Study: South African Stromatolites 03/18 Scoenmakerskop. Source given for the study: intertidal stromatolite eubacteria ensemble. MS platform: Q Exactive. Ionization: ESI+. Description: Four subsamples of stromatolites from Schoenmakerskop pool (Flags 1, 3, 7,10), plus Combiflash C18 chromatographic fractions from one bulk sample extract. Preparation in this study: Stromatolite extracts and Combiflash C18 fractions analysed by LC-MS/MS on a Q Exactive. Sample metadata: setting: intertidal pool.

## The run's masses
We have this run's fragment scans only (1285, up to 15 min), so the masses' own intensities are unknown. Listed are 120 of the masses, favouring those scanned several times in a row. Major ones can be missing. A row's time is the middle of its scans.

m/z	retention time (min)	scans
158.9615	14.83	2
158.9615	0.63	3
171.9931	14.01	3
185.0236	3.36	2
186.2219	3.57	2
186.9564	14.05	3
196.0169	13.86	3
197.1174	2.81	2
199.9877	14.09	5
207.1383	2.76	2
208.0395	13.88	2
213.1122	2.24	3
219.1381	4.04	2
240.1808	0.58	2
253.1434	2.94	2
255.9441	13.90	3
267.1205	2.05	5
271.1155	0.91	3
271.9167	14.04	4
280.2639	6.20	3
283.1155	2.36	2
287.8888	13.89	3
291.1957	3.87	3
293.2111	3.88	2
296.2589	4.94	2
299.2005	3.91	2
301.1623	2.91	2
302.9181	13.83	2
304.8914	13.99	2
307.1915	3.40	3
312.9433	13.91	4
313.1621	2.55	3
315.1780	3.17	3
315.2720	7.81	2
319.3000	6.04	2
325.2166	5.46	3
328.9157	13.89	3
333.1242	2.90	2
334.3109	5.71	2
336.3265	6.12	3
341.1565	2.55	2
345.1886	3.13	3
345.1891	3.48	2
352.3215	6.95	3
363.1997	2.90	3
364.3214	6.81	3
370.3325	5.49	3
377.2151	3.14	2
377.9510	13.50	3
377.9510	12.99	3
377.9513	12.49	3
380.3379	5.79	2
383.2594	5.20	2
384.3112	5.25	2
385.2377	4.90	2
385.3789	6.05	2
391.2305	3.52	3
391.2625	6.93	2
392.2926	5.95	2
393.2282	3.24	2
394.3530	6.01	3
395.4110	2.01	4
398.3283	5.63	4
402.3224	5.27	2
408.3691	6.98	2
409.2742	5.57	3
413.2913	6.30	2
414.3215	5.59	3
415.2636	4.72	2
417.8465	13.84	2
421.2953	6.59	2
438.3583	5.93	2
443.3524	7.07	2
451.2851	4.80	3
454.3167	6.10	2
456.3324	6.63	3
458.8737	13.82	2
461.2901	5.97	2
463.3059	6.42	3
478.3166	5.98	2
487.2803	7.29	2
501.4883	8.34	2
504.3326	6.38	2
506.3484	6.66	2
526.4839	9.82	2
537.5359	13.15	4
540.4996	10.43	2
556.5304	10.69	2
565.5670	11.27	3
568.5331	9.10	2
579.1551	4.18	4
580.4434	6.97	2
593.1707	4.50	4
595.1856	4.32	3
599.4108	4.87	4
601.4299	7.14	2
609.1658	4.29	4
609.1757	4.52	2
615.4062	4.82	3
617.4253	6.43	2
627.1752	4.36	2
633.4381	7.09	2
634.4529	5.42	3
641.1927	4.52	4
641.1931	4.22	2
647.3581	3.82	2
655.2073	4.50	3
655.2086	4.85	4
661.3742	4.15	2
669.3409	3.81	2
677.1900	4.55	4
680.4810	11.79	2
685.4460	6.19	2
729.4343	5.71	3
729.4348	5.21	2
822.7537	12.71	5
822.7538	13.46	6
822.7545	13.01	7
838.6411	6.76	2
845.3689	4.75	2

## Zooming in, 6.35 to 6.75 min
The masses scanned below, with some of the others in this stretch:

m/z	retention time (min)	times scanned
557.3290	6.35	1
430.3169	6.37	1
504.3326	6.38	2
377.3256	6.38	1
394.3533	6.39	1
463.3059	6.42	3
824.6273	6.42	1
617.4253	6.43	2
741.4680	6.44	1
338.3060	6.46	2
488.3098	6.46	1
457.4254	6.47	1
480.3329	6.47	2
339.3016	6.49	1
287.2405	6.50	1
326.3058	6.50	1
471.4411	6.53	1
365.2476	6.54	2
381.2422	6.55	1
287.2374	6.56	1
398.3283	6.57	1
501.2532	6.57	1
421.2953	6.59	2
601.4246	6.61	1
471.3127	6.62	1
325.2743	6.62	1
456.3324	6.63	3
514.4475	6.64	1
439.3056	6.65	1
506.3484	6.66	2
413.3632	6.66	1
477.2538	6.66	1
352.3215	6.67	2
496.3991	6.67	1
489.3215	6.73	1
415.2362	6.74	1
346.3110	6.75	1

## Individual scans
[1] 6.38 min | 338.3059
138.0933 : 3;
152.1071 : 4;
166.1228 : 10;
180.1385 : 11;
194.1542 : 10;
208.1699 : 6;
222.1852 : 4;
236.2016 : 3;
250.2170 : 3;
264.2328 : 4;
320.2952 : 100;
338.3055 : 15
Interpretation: C21H40NO2+; most likely C21H39NO2 as [M+H]+. No structure assigned.
Possible structures for C21H39NO2 [M+H]+ (probability):
- 12% 18-(4,5-dihydro-1,3-oxazol-2-yl)octadec-9-en-7-ol, CCCCCCC(O)CC=CCCCCCCCCC1=NCCO1
- 8% 17-(5-methyl-4,5-dihydro-1,3-oxazol-2-yl)heptadec-9-en-7-ol, CCCCCCC(O)CC=CCCCCCCCC1=NCC(C)O1
- 7% 17-(5,6-dihydro-4H-1,3-oxazin-2-yl)heptadec-9-en-7-ol, CCCCCCC(O)CC=CCCCCCCCC1=NCCCO1
- 73% other
Peak assignments:
- m/z 338.3055 C21H40NO2+ precursor
- m/z 320.2952 C21H38NO+ (H2O lost)
- m/z 264.2328 C17H30NO+ (C4H10O lost)
- m/z 208.1699 C13H22NO+
- m/z 194.1542 C12H20NO+
- m/z 180.1385 C11H18NO+
- m/z 166.1228 C10H16NO+
- m/z 152.1071 C9H14NO+

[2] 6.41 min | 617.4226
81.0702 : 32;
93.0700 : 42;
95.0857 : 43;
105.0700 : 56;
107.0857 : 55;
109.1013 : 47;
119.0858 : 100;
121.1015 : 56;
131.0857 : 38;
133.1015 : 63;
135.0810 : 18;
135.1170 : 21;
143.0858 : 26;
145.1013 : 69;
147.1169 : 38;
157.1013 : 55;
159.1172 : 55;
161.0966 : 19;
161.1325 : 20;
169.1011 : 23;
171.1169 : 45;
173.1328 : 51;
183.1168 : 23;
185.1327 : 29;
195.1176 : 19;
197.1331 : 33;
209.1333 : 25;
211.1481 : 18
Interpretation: Tentative composition C40H57O5+. Class: Prenol lipids.
Peak assignments:
- m/z 211.1481 C16H19+
- m/z 209.1333 C16H17+
- m/z 197.1331 C15H17+
- m/z 195.1176 C15H15+
- m/z 185.1327 C14H17+
- m/z 183.1168 C14H15+
- m/z 173.1328 C13H17+
- m/z 171.1169 C13H15+
- m/z 169.1011 C13H13+
- m/z 161.1325 C12H17+
- m/z 161.0966 C11H13O+
- m/z 159.1172 C12H15+
- m/z 157.1013 C12H13+
- m/z 147.1169 C11H15+
- m/z 145.1013 C11H13+
- m/z 143.0858 C11H11+
- m/z 135.1170 C10H15+
- m/z 135.0810 C9H11O+
- m/z 133.1015 C10H13+
- m/z 131.0857 C10H11+
- m/z 121.1015 C9H13+
- m/z 119.0858 C9H11+
- m/z 109.1013 C8H13+
- m/z 107.0857 C8H11+
- m/z 105.0700 C8H9+
- m/z 95.0857 C7H11+
- m/z 93.0700 C7H9+
- m/z 81.0702 C6H9+

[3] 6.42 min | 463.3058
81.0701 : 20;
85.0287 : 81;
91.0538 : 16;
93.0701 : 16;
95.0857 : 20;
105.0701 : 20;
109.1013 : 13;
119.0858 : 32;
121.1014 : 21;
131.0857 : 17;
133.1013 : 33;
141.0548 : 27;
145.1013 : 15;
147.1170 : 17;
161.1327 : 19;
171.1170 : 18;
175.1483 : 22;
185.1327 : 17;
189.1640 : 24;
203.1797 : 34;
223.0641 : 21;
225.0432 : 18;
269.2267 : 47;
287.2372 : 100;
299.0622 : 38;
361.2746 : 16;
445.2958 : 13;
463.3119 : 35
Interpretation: C27H43O6+; most likely C27H42O6 as [M+H]+. No structure assigned. Class: Glycerolipids.
Possible structures for C27H42O6 [M+H]+ (probability):
- 31% C=C(COCC(O)COC(=O)CCCC=CCC=CCC=CCC=CCCCCC)C(=O)O
- 69% other
Peak assignments:
- m/z 445.2958 C27H41O5+ (H2O lost)
- m/z 361.2746 C23H37O3+
- m/z 287.2372 C20H31O+
- m/z 269.2267 C20H29+
- m/z 203.1797 C15H23+
- m/z 189.1640 C14H21+
- m/z 185.1327 C14H17+
- m/z 175.1483 C13H19+
- m/z 171.1170 C13H15+
- m/z 161.1327 C12H17+
- m/z 147.1170 C11H15+
- m/z 145.1013 C11H13+
- m/z 141.0548 C7H9O3+
- m/z 133.1013 C10H13+
- m/z 131.0857 C10H11+
- m/z 121.1014 C9H13+
- m/z 119.0858 C9H11+
- m/z 109.1013 C8H13+
- m/z 105.0701 C8H9+
- m/z 95.0857 C7H11+
- m/z 93.0701 C7H9+
- m/z 91.0538 C7H7+
- m/z 85.0287 C4H5O2+
- m/z 81.0701 C6H9+

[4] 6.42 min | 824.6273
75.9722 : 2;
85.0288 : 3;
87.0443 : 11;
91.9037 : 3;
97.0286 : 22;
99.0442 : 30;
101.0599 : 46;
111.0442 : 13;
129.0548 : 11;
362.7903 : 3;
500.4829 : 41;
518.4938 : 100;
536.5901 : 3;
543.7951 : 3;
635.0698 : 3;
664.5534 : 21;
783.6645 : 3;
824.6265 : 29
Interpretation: Small ions: 129.0548 C6H9O3+, 111.0442 C6H7O2+, 101.0599 C5H9O2+, 99.0442 C5H7O2+, 97.0286 C5H5O2+, 87.0443 C4H7O2+. Formula: undetermined. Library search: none.

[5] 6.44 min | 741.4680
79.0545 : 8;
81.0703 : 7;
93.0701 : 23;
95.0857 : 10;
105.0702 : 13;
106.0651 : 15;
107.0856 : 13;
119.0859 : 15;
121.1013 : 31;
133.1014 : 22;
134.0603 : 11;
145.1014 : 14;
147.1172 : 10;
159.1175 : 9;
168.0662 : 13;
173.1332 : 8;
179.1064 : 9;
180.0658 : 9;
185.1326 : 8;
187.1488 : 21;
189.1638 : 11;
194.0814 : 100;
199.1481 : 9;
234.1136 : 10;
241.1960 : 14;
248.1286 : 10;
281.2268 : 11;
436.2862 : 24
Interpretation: Small ions: 173.1332 C13H17+, 168.0662 C8H10NO3+, 159.1175 C12H15+, 147.1172 C11H15+, 145.1014 C11H13+, 133.1014 C10H13+, 121.1013 C9H13+, 119.0859 C9H11+, 107.0856 C8H11+, 106.0651 C7H8N+, 105.0702 C8H9+, 95.0857 C7H11+, 93.0701 C7H9+, 81.0703 C6H9+, 79.0545 C6H7+. Formula: undetermined. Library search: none.

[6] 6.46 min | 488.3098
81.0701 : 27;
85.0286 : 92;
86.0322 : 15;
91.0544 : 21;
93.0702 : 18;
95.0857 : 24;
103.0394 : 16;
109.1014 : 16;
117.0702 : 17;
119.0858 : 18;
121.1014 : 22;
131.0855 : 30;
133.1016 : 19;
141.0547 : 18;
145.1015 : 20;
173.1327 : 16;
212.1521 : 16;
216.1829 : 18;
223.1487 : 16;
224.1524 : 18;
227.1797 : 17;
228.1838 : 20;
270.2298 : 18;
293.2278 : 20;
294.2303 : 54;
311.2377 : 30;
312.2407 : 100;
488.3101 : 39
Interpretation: Small ions: 173.1327 C13H17+, 145.1015 C11H13+, 133.1016 C10H13+, 131.0855 C10H11+, 121.1014 C9H13+, 119.0858 C9H11+, 117.0702 C9H9+, 109.1014 C8H13+, 103.0394 C4H7O3+, 95.0857 C7H11+, 93.0702 C7H9+, 91.0544 C7H7+, 85.0286 C4H5O2+, 81.0701 C6H9+. Often a marker: 91.0544 (benzyl or tropylium); isomers are possible. Formula: undetermined. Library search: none.

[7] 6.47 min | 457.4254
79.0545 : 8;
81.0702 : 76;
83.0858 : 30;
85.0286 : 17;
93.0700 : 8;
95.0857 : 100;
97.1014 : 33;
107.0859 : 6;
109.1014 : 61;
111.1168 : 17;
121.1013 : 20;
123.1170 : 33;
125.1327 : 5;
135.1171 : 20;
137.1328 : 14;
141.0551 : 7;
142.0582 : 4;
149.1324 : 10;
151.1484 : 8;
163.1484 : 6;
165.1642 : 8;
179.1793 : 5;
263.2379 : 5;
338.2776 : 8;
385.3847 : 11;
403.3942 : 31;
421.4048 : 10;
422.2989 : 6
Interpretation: C28H57O4+; most likely C28H56O4 as [M+H]+. No structure assigned.
Possible structures for C28H56O4 [M+H]+ (probability):
- 10% 2-[1,2,2-tris(2-hydroxyethyl)cycloicosyl]ethanol, OCCC1(CCO)CCCCCCCCCCCCCCCCCCC1(CCO)CCO
- 4% [1,2,2-tris(hydroxymethyl)cyclotetracosyl]methanol, OCC1(CO)CCCCCCCCCCCCCCCCCCCCCCC1(CO)CO
- 86% other
Peak assignments:
- m/z 421.4048 C28H53O2+ (2 H2O lost)
- m/z 403.3942 C28H51O+ (3 H2O lost)
- m/z 385.3847 C28H49+
- m/z 179.1793 C13H23+
- m/z 165.1642 C12H21+
- m/z 163.1484 C12H19+
- m/z 151.1484 C11H19+
- m/z 149.1324 C11H17+
- m/z 137.1328 C10H17+
- m/z 135.1171 C10H15+
- m/z 125.1327 C9H17+
- m/z 123.1170 C9H15+
- m/z 121.1013 C9H13+
- m/z 111.1168 C8H15+
- m/z 109.1014 C8H13+
- m/z 107.0859 C8H11+
- m/z 97.1014 C7H13+
- m/z 95.0857 C7H11+
- m/z 93.0700 C7H9+
- m/z 85.0286 C4H5O2+
- m/z 83.0858 C6H11+
- m/z 81.0702 C6H9+
- m/z 79.0545 C6H7+

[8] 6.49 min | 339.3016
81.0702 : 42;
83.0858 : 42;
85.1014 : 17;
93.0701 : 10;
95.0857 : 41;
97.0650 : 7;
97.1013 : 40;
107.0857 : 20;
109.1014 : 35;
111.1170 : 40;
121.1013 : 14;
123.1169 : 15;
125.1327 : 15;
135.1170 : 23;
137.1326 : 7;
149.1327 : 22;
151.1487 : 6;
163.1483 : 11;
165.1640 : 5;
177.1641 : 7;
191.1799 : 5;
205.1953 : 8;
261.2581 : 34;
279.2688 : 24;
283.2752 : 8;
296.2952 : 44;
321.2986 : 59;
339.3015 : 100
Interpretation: Losses from the precursor: HNCO to 296.2952. Small ions: 165.1640 C12H21+, 163.1483 C12H19+, 151.1487 C11H19+, 149.1327 C11H17+, 137.1326 C10H17+, 135.1170 C10H15+, 125.1327 C9H17+, 123.1169 C9H15+, 121.1013 C9H13+, 111.1170 C8H15+, 109.1014 C8H13+, 107.0857 C8H11+, 97.1013 C7H13+, 97.0650 C6H9O+, 95.0857 C7H11+, 93.0701 C7H9+, 85.1014 C6H13+, 83.0858 C6H11+, 81.0702 C6H9+. Formula: undetermined. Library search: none.

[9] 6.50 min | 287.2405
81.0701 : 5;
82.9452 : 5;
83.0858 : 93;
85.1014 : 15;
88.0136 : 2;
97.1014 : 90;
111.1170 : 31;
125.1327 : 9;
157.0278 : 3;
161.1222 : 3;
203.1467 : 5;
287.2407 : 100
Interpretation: C17H35OS+; most likely C17H34OS as [M+H]+. No structure assigned.
Peak assignments:
- m/z 287.2407 C17H35OS+ precursor
- m/z 203.1467 C11H23OS+ (C6H12 lost)
- m/z 125.1327 C9H17+
- m/z 111.1170 C8H15+
- m/z 97.1014 C7H13+
- m/z 85.1014 C6H13+
- m/z 83.0858 C6H11+
- m/z 81.0701 C6H9+

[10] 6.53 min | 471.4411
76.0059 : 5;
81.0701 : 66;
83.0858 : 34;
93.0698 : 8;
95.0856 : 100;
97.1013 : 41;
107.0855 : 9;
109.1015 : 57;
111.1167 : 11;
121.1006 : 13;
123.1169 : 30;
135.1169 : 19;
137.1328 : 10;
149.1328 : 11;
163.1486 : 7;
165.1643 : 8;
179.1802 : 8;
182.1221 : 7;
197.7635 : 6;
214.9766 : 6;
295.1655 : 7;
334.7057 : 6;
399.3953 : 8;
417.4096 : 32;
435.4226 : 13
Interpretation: C29H59O4+; most likely C29H58O4 as [M+H]+. No structure assigned.
Peak assignments:
- m/z 417.4096 C29H53O+ (3 H2O lost)
- m/z 179.1802 C13H23+
- m/z 165.1643 C12H21+
- m/z 163.1486 C12H19+
- m/z 149.1328 C11H17+
- m/z 137.1328 C10H17+
- m/z 135.1169 C10H15+
- m/z 123.1169 C9H15+
- m/z 121.1006 C9H13+
- m/z 111.1167 C8H15+
- m/z 109.1015 C8H13+
- m/z 107.0855 C8H11+
- m/z 97.1013 C7H13+
- m/z 95.0856 C7H11+
- m/z 93.0698 C7H9+
- m/z 83.0858 C6H11+
- m/z 81.0701 C6H9+

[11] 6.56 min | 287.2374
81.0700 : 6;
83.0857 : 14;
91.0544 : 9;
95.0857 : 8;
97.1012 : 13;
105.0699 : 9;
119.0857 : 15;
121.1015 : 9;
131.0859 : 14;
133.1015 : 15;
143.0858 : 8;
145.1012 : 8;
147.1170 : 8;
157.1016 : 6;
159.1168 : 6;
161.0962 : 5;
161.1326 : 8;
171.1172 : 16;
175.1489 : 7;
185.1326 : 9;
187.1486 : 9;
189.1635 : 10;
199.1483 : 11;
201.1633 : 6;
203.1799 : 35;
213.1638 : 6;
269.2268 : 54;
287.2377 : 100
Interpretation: The ion is C20H31O+.
Peak assignments:
- m/z 287.2377 C20H31O+ precursor
- m/z 269.2268 C20H29+ (H2O lost)
- m/z 213.1638 C16H21+ (C4H10O lost)
- m/z 203.1799 C15H23+ (C5H8O lost)
- m/z 201.1633 C15H21+ (C5H10O lost)
- m/z 199.1483 C15H19+ (C5H12O lost)
- m/z 189.1635 C14H21+ (C6H10O lost)
- m/z 187.1486 C14H19+
- m/z 185.1326 C14H17+
- m/z 175.1489 C13H19+
- m/z 171.1172 C13H15+
- m/z 161.1326 C12H17+
- m/z 161.0962 C11H13O+
- m/z 159.1168 C12H15+
- m/z 157.1016 C12H13+
- m/z 147.1170 C11H15+
- m/z 145.1012 C11H13+
- m/z 143.0858 C11H11+
- m/z 133.1015 C10H13+
- m/z 131.0859 C10H11+
- m/z 121.1015 C9H13+
- m/z 119.0857 C9H11+
- m/z 105.0699 C8H9+
- m/z 97.1012 C7H13+
- m/z 95.0857 C7H11+
- m/z 91.0544 C7H7+
- m/z 83.0857 C6H11+
- m/z 81.0700 C6H9+

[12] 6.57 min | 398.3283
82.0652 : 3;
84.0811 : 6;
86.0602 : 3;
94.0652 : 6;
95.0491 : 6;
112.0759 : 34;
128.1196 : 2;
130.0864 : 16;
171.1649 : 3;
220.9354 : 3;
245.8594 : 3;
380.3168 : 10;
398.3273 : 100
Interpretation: Tentative composition C23H44NO4+.
Peak assignments:
- m/z 398.3273 C23H44NO4+ precursor
- m/z 380.3168 C23H42NO3+ (H2O lost)
- m/z 130.0864 C6H12NO2+
- m/z 112.0759 C6H10NO+
- m/z 95.0491 C6H7O+
- m/z 94.0652 C6H8N+
- m/z 86.0602 C4H8NO+
- m/z 84.0811 C5H10N+
- m/z 82.0652 C5H8N+

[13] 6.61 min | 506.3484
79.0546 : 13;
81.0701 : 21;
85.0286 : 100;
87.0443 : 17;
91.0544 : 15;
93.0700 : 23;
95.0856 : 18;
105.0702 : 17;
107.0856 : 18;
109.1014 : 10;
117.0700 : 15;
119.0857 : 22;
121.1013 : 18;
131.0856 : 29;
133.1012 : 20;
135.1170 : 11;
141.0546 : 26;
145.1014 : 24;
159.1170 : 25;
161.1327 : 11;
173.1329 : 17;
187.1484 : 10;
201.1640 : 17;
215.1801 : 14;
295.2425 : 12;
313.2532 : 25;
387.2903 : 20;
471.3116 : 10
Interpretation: The ion is C29H48NO6+.
Peak assignments:
- m/z 471.3116 C29H43O5+ (H2O + NH3 lost)
- m/z 387.2903 C25H39O3+
- m/z 313.2532 C22H33O+
- m/z 295.2425 C22H31+
- m/z 215.1801 C16H23+
- m/z 201.1640 C15H21+
- m/z 187.1484 C14H19+
- m/z 173.1329 C13H17+
- m/z 161.1327 C12H17+
- m/z 159.1170 C12H15+
- m/z 145.1014 C11H13+
- m/z 141.0546 C7H9O3+
- m/z 135.1170 C10H15+
- m/z 133.1012 C10H13+
- m/z 131.0856 C10H11+
- m/z 121.1013 C9H13+
- m/z 119.0857 C9H11+
- m/z 117.0700 C9H9+
- m/z 109.1014 C8H13+
- m/z 107.0856 C8H11+
- m/z 105.0702 C8H9+
- m/z 95.0856 C7H11+
- m/z 93.0700 C7H9+
- m/z 91.0544 C7H7+
- m/z 87.0443 C4H7O2+
- m/z 85.0286 C4H5O2+
- m/z 81.0701 C6H9+
- m/z 79.0546 C6H7+

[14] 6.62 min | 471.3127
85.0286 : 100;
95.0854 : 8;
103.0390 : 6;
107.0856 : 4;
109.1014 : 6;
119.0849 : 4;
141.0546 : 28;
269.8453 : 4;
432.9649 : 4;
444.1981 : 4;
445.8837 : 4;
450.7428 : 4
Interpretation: Small ions: 109.1014 C8H13+, 103.0390 C4H7O3+, 95.0854 C7H11+, 85.0286 C4H5O2+. Candidate ion formulas, none certain: C29H43O5+, score 0.24. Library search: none.

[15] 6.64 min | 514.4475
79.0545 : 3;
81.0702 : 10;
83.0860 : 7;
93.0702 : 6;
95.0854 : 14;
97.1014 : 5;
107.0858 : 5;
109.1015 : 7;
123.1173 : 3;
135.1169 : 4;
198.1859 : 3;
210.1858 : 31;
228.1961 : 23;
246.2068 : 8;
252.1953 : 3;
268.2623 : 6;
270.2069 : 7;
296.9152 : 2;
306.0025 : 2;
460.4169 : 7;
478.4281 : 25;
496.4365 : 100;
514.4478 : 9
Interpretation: C30H60NO5+; most likely C30H59NO5 as [M+H]+. No structure assigned. Class: Sphingolipids.
Peak assignments:
- m/z 514.4478 C30H60NO5+ precursor
- m/z 496.4365 C30H58NO4+ (H2O lost)
- m/z 478.4281 C30H56NO3+ (2 H2O lost)
- m/z 460.4169 C30H54NO2+ (3 H2O lost)
- m/z 270.2069 C15H28NO3+
- m/z 246.2068 C13H28NO3+
- m/z 228.1961 C13H26NO2+
- m/z 210.1858 C13H24NO+
- m/z 135.1169 C10H15+
- m/z 109.1015 C8H13+
- m/z 107.0858 C8H11+
- m/z 97.1014 C7H13+
- m/z 95.0854 C7H11+
- m/z 93.0702 C7H9+
- m/z 83.0860 C6H11+
- m/z 81.0702 C6H9+

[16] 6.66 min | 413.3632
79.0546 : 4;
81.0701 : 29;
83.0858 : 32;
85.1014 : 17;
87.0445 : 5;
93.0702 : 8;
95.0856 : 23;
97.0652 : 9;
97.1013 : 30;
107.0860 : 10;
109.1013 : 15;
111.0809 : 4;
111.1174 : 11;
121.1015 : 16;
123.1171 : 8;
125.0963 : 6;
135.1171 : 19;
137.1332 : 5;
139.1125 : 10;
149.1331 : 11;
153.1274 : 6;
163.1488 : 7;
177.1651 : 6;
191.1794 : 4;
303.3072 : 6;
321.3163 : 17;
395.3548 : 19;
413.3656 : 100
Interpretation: Probably MG 22:1, C25H48O4, as [M+H]+.
Peak assignments:
- m/z 413.3656 C25H49O4+ precursor
- m/z 321.3163 C22H41O+ (C3H8O3 lost)
- m/z 191.1794 C14H23+
- m/z 163.1488 C12H19+
- m/z 153.1274 C10H17O+
- m/z 149.1331 C11H17+
- m/z 139.1125 C9H15O+
- m/z 137.1332 C10H17+
- m/z 135.1171 C10H15+
- m/z 125.0963 C8H13O+
- m/z 123.1171 C9H15+
- m/z 121.1015 C9H13+
- m/z 111.1174 C8H15+
- m/z 111.0809 C7H11O+
- m/z 109.1013 C8H13+
- m/z 107.0860 C8H11+
- m/z 97.1013 C7H13+
- m/z 97.0652 C6H9O+
- m/z 95.0856 C7H11+
- m/z 93.0702 C7H9+
- m/z 87.0445 C4H7O2+
- m/z 85.1014 C6H13+
- m/z 83.0858 C6H11+
- m/z 81.0701 C6H9+
- m/z 79.0546 C6H7+

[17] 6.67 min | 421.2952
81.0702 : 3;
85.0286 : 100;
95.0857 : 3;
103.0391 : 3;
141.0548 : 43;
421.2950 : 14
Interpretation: The ion is C25H41O5+. This ion alone may not settle the call.
Peak assignments:
- m/z 421.2950 C25H41O5+ precursor
- m/z 141.0548 C7H9O3+
- m/z 85.0286 C4H5O2+

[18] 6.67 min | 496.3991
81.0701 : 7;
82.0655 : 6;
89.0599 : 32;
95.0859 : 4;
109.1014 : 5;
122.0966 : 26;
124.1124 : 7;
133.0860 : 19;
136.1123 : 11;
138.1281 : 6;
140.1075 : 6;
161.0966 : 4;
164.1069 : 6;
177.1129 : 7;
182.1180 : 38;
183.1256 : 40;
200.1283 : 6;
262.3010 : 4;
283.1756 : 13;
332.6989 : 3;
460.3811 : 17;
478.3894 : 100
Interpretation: The ion is C29H54NO5+.
Peak assignments:
- m/z 478.3894 C29H52NO4+ (H2O lost)
- m/z 460.3811 C29H50NO3+ (2 H2O lost)
- m/z 200.1283 C10H18NO3+
- m/z 182.1180 C10H16NO2+
- m/z 164.1069 C10H14NO+
- m/z 140.1075 C8H14NO+
- m/z 138.1281 C9H16N+
- m/z 136.1123 C9H14N+
- m/z 124.1124 C8H14N+
- m/z 122.0966 C8H12N+
- m/z 109.1014 C8H13+
- m/z 95.0859 C7H11+
- m/z 82.0655 C5H8N+
- m/z 81.0701 C6H9+

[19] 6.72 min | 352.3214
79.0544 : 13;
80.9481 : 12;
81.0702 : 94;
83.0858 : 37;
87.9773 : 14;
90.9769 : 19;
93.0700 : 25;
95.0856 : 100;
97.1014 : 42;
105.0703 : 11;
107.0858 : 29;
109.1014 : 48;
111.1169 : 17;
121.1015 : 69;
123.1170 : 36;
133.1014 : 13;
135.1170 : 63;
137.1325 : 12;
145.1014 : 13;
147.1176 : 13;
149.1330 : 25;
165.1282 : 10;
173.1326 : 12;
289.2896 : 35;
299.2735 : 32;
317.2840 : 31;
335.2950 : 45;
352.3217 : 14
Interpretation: The ion is C22H42NO2+.
Peak assignments:
- m/z 352.3217 C22H42NO2+ precursor
- m/z 335.2950 C22H39O2+ (NH3 lost)
- m/z 317.2840 C22H37O+ (H2O + NH3 lost)
- m/z 299.2735 C22H35+ (2 H2O + NH3 lost)
- m/z 289.2896 C21H37+ (CH5NO2 lost)
- m/z 173.1326 C13H17+
- m/z 165.1282 C11H17O+
- m/z 149.1330 C11H17+
- m/z 147.1176 C11H15+
- m/z 145.1014 C11H13+
- m/z 137.1325 C10H17+
- m/z 135.1170 C10H15+
- m/z 133.1014 C10H13+
- m/z 123.1170 C9H15+
- m/z 121.1015 C9H13+
- m/z 111.1169 C8H15+
- m/z 109.1014 C8H13+
- m/z 107.0858 C8H11+
- m/z 105.0703 C8H9+
- m/z 97.1014 C7H13+
- m/z 95.0856 C7H11+
- m/z 93.0700 C7H9+
- m/z 83.0858 C6H11+
- m/z 81.0702 C6H9+
- m/z 79.0544 C6H7+

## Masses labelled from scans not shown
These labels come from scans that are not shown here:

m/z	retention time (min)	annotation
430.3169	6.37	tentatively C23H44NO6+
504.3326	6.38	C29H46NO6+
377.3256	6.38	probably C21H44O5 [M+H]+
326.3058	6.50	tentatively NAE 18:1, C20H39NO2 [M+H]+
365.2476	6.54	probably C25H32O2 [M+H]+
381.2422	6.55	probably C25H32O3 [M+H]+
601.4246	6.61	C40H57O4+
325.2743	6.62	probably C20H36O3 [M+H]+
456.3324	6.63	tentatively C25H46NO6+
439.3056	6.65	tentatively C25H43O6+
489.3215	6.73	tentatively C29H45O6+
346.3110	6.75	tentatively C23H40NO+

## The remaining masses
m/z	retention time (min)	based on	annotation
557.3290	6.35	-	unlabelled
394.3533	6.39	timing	probably [M+NH4]+ of the molecule that gives 377.3256 (C21H44O5)
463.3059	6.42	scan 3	probably C27H42O6 [M+H]+
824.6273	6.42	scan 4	unlabelled
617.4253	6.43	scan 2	tentatively C40H57O5+
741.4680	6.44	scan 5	unlabelled
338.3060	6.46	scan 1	probably C21H39NO2 [M+H]+
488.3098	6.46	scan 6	unlabelled
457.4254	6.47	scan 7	probably C28H56O4 [M+H]+
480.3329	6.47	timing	probably [M+NH4]+ of the molecule that gives 463.3059 (C27H42O6)
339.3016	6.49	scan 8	unlabelled
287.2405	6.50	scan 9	probably C17H34OS [M+H]+
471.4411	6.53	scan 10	probably C29H58O4 [M+H]+
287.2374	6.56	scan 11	C20H31O+
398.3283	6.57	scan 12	tentatively C23H44NO4+
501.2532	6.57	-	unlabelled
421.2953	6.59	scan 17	probably C25H41O5+
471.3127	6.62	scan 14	unlabelled
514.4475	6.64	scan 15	probably C30H59NO5 [M+H]+
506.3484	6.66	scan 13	C29H48NO6+
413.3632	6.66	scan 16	likely MG 22:1, C25H48O4 [M+H]+
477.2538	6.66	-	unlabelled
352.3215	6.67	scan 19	C22H42NO2+
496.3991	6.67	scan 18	C29H54NO5+
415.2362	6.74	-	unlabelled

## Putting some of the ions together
- At 6.38 min, 2 masses probably come from one molecule, C21H44O5: 377.3256 [M+H]+ and 394.3533 [M+NH4]+.
- At 6.42 min, 2 masses probably come from one molecule, C27H42O6: 463.3059 [M+H]+ and 480.3329 [M+NH4]+.